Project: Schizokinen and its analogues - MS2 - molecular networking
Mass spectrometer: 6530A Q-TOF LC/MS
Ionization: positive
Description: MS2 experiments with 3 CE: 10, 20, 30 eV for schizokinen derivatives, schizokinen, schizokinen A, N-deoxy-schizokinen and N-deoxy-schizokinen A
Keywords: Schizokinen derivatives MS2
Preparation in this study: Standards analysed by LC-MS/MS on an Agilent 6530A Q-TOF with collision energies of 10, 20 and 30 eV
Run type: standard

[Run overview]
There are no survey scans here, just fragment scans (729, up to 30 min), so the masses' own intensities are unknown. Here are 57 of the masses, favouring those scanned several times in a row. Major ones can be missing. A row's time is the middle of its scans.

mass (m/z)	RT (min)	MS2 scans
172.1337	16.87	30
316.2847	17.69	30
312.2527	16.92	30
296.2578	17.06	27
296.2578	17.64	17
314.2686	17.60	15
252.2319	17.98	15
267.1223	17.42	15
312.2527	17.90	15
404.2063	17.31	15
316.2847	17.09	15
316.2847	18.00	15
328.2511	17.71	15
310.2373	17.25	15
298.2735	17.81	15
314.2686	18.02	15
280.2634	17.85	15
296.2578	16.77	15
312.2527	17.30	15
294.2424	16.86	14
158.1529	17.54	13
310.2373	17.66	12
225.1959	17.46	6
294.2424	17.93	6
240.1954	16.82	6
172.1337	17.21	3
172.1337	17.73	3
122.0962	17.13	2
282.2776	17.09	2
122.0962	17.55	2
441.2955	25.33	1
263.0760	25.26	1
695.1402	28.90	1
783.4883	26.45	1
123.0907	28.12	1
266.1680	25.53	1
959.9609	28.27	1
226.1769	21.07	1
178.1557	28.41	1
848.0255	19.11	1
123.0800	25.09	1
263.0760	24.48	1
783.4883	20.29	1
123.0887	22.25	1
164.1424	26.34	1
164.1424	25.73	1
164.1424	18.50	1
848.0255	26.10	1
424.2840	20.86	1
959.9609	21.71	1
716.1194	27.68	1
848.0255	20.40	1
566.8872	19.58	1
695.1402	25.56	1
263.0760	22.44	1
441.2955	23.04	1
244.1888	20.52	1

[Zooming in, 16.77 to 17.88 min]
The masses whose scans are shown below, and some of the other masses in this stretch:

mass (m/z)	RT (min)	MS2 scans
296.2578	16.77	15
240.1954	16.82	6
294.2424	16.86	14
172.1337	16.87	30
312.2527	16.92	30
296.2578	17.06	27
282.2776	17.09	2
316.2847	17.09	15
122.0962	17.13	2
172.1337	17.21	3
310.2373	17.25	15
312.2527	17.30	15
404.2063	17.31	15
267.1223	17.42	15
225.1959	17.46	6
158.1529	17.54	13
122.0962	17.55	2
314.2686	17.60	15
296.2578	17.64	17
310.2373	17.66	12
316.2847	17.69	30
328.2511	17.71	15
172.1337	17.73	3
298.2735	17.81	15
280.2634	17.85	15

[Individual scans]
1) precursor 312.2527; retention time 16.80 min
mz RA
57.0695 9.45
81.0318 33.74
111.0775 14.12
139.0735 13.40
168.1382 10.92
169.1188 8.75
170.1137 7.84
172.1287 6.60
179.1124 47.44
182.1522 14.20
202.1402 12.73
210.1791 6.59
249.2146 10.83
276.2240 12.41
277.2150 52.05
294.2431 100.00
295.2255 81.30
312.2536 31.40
The ion is C18H34NO3+.

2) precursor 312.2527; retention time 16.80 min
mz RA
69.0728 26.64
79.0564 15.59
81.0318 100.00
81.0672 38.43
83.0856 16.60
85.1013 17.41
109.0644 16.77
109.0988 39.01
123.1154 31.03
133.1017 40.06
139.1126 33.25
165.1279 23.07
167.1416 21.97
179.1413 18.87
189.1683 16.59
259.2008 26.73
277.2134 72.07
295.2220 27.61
The ion is C18H34NO3+.

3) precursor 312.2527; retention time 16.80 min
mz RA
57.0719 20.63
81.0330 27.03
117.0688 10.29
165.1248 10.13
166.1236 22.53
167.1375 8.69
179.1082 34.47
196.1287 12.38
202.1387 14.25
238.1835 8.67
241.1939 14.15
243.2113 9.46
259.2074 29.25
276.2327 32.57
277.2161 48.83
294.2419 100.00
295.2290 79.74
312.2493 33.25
Likely formula C18H33NO3 ([M+H]+, ion C18H34NO3+).

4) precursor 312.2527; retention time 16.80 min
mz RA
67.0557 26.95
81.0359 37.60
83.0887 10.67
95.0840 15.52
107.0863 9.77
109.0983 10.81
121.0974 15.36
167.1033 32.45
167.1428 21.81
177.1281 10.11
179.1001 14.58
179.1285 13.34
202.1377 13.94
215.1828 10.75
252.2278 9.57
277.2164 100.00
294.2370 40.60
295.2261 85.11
The ion is C18H34NO3+. Much of the strong signal is not assigned to this ion.

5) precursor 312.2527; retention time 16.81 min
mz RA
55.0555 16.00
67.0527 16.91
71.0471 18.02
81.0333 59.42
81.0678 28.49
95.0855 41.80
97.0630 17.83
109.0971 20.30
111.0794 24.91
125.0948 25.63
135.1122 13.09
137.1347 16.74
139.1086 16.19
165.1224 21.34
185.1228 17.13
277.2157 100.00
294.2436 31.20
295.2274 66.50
The ion is C18H34NO3+.

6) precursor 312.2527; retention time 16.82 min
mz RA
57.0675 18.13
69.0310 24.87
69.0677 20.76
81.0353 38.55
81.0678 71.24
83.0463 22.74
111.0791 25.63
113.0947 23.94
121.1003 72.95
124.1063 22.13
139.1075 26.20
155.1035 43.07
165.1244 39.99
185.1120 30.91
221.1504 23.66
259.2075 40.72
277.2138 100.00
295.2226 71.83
The ion is C18H34NO3+. Much of the strong signal is not assigned to this ion.

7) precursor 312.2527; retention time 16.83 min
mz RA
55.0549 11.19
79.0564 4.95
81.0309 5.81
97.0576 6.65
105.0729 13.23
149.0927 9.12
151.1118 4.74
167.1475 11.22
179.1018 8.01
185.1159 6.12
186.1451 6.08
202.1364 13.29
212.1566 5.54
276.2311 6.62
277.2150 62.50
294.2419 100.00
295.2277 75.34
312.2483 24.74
The ion is C18H34NO3+. This scan alone may not settle the call. (p = 0.98).
Peaks: 55.0549: C4H7+; 151.1118: C10H15O+ (C8H19NO2 lost); 185.1159: C10H17O3+ (C8H17N lost); 276.2311: C18H30NO+ (2 H2O lost); 277.2150: C18H29O2+ (H2O + NH3 lost); 294.2419: C18H32NO2+ (H2O lost); 312.2483: C18H34NO3+ precursor

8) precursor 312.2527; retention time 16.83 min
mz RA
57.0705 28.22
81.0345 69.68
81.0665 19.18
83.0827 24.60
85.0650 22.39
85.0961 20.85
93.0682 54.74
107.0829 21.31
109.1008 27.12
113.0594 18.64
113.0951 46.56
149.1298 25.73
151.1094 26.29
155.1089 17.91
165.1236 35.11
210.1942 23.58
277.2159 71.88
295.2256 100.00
The ion is C18H34NO3+.

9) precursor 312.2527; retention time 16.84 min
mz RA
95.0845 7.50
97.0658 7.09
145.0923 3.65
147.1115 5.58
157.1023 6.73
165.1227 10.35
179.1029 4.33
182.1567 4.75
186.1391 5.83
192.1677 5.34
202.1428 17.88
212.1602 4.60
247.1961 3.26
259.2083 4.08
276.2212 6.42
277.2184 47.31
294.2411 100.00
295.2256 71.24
The ion is C18H34NO3+. This scan alone may not settle the call. (p = 0.95).
Possible structures (probability): 8-(5-hexylfuran-2-yl)octanoic acid, CCCCCCc1ccc(CCCCCCCC(=O)O)o1 as [M+NH4]+: 7%; ethyl 2-(2-amino-2-oxoethylidene)tetradecanoate, CCCCCCCCCCCCC(=CC(N)=O)C(=O)OCC as [M+H]+: 4%; not listed: 89%
Peaks: 95.0845: C7H11+; 202.1428: C10H20NO3+ (C8H14 lost); 294.2411: C18H32NO2+ (H2O lost); 295.2256: C18H31O3+ (NH3 lost)

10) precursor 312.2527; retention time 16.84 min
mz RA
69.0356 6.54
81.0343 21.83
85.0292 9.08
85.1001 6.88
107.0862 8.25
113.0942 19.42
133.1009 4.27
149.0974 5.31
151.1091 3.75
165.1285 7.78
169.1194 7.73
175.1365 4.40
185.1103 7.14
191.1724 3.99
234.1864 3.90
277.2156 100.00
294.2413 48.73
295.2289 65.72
The ion is C18H34NO3+. This scan alone may not settle the call. (p = 0.95).
Possible structures (probability): 8-(5-hexylfuran-2-yl)octanoic acid, CCCCCCc1ccc(CCCCCCCC(=O)O)o1 as [M+NH4]+: 7%; ethyl 2-(2-amino-2-oxoethylidene)tetradecanoate, CCCCCCCCCCCCC(=CC(N)=O)C(=O)OCC as [M+H]+: 4%; not listed: 89%
Peaks: 85.1001: C6H13+; 133.1009: C10H13+; 277.2156: C18H29O2+ (H2O + NH3 lost); 294.2413: C18H32NO2+ (H2O lost)

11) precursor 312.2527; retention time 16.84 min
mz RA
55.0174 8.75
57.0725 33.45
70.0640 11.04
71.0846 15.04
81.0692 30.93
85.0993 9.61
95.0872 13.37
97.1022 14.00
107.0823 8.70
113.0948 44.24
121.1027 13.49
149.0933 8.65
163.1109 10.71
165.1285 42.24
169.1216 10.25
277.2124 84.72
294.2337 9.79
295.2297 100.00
The ion is C18H34NO3+.

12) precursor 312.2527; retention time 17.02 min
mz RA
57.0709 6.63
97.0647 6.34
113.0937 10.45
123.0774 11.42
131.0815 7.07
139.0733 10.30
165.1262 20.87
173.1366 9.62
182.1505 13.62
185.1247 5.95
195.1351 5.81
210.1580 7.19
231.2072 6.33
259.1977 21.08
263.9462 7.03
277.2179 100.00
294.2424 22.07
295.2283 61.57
The ion is C18H34NO3+.

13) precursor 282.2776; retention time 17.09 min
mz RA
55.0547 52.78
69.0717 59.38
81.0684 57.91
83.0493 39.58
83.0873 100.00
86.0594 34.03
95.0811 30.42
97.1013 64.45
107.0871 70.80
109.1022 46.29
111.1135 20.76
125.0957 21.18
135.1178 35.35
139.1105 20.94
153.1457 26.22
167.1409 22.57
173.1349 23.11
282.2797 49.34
Best ion formula, uncertain: C18H36NO+. This scan alone may not settle the call. Much of the strong signal is not assigned to this ion.

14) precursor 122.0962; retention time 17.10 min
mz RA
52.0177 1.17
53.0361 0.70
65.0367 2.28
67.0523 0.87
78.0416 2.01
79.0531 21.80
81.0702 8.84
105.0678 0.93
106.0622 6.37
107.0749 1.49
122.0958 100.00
Best ion formula, uncertain: C8H12N+. The call may need more than this one scan. (p = 0.84).
Peaks: 52.0177: C3H2N+ (C5H10 lost); 79.0531: C6H7+ (C2H5N lost); 81.0702: C6H9+ (C2H3N lost); 122.0958: C8H12N+ precursor

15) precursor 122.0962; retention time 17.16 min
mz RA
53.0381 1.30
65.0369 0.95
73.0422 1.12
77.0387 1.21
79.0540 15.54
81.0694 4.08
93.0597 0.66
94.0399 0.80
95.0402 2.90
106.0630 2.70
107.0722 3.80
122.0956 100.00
Likely formula C8H11N ([M+H]+, ion C8H12N+). (p = 0.96). Class: Pyridines and derivatives.
Possible structures for C8H11N [M+H]+ (probability): 2,4,6-Trimethylpyridine, Cc1cc(C)nc(C)c1: 48%; 2,3,6-trimethylpyridine, Cc1ccc(C)c(C)n1: 6%; not listed: 46%
Peaks: 53.0381: C4H5+ (C4H7N lost); 77.0387: C6H5+ (C2H7N lost); 79.0540: C6H7+ (C2H5N lost); 81.0694: C6H9+ (C2H3N lost); 107.0722: C7H9N+•; 122.0956: C8H12N+ precursor

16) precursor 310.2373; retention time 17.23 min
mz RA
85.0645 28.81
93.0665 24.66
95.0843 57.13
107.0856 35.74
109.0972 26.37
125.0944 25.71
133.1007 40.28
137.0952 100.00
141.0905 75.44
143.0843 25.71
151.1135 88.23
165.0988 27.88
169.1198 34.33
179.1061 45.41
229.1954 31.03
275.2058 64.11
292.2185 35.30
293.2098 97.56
The ion is C18H32NO3+. (p = 0.98).
Peaks: 85.0645: C5H9O+; 95.0843: C7H11+; 107.0856: C8H11+; 133.1007: C10H13+ (C8H19NO3 lost); 137.0952: C9H13O+ (C9H19NO2 lost); 141.0905: C8H13O2+ (C10H19NO lost); 143.0843: C11H11+; 179.1061: C11H15O2+ (C7H17NO lost); 293.2098: C18H29O3+ (NH3 lost)

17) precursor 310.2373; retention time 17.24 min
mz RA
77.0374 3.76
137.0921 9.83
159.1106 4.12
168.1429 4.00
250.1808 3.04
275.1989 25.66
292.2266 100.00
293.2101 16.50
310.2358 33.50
The ion is C18H32NO3+. (p = 1.00).
Peaks: 275.1989: C18H27O2+ (H2O + NH3 lost); 292.2266: C18H30NO2+ (H2O lost); 293.2101: C18H29O3+ (NH3 lost); 310.2358: C18H32NO3+ precursor

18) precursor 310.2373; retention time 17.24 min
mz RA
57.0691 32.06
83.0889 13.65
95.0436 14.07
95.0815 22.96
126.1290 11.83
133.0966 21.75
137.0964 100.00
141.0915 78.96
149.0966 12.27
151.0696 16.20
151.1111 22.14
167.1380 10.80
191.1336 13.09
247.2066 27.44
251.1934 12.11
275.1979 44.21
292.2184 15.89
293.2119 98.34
Best ion formula, uncertain: C18H32NO3+.

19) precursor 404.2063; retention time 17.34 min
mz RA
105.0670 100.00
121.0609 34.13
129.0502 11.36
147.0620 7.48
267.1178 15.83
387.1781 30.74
The ion is C22H30NO6+. This scan alone may not settle the call. Much of the strong signal is not assigned to this ion.

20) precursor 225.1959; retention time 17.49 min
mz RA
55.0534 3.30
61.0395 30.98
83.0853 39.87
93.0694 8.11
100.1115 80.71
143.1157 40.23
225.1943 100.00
Neutral formula C13H24N2O ([M+H]+); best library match Dicyclohexylurea, SMILES O=C(NC1CCCCC1)NC1CCCCC1. Belongs to Organic carbonic acids and derivatives.
Peaks: 55.0534: C4H7+ (C9H18N2O lost); 83.0853: C6H11+ (piece *C1CCCCC1); 100.1115: C6H14N+ (piece *NC1CCCCC1); 225.1943: C13H25N2O+ precursor

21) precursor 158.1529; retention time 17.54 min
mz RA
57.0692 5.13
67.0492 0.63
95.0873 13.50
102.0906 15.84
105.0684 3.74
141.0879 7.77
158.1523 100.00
The ion is C9H20NO+. This scan alone may not settle the call.

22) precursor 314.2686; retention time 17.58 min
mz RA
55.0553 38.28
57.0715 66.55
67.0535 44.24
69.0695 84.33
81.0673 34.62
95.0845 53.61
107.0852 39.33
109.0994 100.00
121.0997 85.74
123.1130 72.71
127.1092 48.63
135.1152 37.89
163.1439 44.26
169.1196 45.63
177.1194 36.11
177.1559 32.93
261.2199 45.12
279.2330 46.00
The ion is C18H36NO3+. Much of the strong signal is not assigned to this ion.

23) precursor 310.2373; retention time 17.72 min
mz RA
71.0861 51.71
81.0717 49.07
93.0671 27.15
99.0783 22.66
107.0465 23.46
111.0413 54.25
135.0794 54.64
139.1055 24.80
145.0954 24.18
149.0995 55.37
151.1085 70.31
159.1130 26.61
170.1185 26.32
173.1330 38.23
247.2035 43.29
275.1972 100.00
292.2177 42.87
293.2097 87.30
The ion is C18H32NO3+. Much of the strong signal is not assigned to this ion.

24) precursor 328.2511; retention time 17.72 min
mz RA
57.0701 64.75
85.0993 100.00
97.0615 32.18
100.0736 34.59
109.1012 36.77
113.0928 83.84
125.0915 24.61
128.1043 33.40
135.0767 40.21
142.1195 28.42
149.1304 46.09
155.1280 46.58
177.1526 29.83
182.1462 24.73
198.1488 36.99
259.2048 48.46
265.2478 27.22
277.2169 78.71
Low-mass fragments fit 155.1280 C7H15N4+, 109.1012 C8H13+, 57.0701 C4H9+. No formula scored well. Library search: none.

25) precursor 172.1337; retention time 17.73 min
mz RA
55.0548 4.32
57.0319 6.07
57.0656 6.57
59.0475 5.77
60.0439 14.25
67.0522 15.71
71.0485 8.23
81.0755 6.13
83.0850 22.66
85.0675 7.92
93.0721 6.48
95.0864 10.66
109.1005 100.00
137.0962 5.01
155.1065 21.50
Likely formula C9H14O2 ([M+NH4]+, ion C9H18NO2+). (p = 0.79).
Peaks: 55.0548: C4H7+ (C5H11NO2 lost); 71.0485: C4H7O+ (C5H11NO lost); 83.0850: C6H11+ (C3H7NO2 lost); 109.1005: C8H13+ (CH5NO2 lost); 137.0962: C9H13O+ (H2O + NH3 lost); 155.1065: C9H15O2+ (NH3 lost)

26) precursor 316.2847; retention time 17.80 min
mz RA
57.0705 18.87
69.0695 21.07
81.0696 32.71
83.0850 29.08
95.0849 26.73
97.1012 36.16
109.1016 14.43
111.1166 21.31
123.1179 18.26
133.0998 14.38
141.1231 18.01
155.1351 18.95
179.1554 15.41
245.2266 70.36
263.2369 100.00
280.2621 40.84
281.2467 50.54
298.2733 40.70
The ion is C18H38NO3+. (p = 1.00).
Peaks: 57.0705: C4H9+; 69.0695: C5H9+; 81.0696: C6H9+; 83.0850: C6H11+; 95.0849: C7H11+; 97.1012: C7H13+; 109.1016: C8H13+; 111.1166: C8H15+; 133.0998: C10H13+; 263.2369: C18H31O+ (2 H2O + NH3 lost); 280.2621: C18H34NO+ (2 H2O lost); 281.2467: C18H33O2+ (H2O + NH3 lost); 298.2733: C18H36NO2+ (H2O lost)

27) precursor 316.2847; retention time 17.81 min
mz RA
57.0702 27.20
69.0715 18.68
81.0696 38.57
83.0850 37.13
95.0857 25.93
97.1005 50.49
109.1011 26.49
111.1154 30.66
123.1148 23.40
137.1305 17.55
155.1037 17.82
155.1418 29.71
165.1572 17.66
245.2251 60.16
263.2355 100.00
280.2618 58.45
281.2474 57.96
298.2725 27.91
The ion is C18H38NO3+. (p = 1.00).
Peaks: 57.0702: C4H9+; 81.0696: C6H9+; 83.0850: C6H11+; 95.0857: C7H11+; 97.1005: C7H13+; 109.1011: C8H13+; 111.1154: C8H15+; 155.1418: C10H19O+ (C8H19NO2 lost); 245.2251: C18H29+; 263.2355: C18H31O+ (2 H2O + NH3 lost); 280.2618: C18H34NO+ (2 H2O lost); 281.2474: C18H33O2+ (H2O + NH3 lost); 298.2725: C18H36NO2+ (H2O lost)

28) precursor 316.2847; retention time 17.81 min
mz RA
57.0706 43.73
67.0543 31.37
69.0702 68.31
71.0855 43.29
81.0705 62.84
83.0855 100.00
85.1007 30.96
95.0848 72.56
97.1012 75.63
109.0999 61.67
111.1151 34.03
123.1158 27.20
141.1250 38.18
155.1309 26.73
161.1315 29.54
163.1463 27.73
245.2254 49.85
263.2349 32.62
The ion is C18H38NO3+. (p = 1.00).
Possible structures for C18H34O3 [M+NH4]+ (probability): FA 18:1+1O, CCCCCCCCC1OC1CCCCCCCC(=O)O: 48%; not listed: 52%
Peaks: 67.0543: C5H7+; 69.0702: C5H9+; 71.0855: C5H11+; 83.0855: C6H11+; 85.1007: C6H13+; 95.0848: C7H11+; 97.1012: C7H13+; 109.0999: C8H13+; 123.1158: C9H15+; 161.1315: C12H17+; 245.2254: C18H29+; 263.2349: C18H31O+ (2 H2O + NH3 lost)

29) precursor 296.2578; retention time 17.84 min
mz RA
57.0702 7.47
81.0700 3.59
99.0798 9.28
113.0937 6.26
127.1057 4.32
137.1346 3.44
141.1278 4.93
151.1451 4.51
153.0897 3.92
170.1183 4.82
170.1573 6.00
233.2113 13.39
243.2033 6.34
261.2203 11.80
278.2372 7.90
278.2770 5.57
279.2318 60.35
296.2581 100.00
The ion is C18H34NO2+. (p = 0.99).
Peaks: 57.0702: C4H9+; 81.0700: C6H9+; 99.0798: C6H11O+ (C12H23NO lost); 153.0897: C9H13O2+ (C9H21N lost); 261.2203: C18H29O+ (H2O + NH3 lost); 279.2318: C18H31O2+ (NH3 lost); 296.2581: C18H34NO2+ precursor

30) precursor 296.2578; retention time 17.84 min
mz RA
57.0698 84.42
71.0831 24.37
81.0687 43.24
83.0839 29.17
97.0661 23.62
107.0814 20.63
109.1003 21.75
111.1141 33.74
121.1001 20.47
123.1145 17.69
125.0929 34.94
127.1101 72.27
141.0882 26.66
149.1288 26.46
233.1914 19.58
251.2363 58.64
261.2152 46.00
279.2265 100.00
The ion is C18H34NO2+. Much of the strong signal is not assigned to this ion.

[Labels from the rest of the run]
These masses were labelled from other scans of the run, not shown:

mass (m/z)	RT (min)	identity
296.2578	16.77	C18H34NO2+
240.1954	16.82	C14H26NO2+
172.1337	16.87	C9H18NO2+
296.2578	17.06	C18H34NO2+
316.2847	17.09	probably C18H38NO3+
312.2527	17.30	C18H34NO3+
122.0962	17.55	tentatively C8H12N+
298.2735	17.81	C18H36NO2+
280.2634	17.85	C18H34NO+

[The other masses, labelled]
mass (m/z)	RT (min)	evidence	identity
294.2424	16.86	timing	probably [M+H-H2O]+ of the molecule that gives 312.2527 (C18H33NO3)
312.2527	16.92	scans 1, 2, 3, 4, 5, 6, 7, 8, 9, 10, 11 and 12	probably C18H33NO3 [M+H]+
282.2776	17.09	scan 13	tentatively C18H36NO+ (the spectrum may be mixed)
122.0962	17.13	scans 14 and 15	probably C8H11N [M+H]+
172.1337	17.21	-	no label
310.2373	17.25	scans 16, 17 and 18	C18H32NO3+
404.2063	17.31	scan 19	probably C22H30NO6+ (the spectrum may be mixed)
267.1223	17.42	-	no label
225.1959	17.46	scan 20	putatively Dicyclohexylurea, C13H24N2O [M+H]+, usually a lab contaminant
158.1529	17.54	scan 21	probably C9H20NO+
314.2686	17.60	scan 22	probably C18H36NO3+ (the spectrum may be mixed)
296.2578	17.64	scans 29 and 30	C18H34NO2+
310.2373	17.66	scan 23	probably C18H32NO3+ (the spectrum may be mixed)
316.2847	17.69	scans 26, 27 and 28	C18H38NO3+
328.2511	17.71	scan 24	no label
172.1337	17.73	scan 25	probably C9H14O2 [M+NH4]+

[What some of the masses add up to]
- At 16.92 min, 2 masses probably come from one molecule, C18H33NO3: 312.2527 [M+H]+ and 294.2424 [M+H-H2O]+.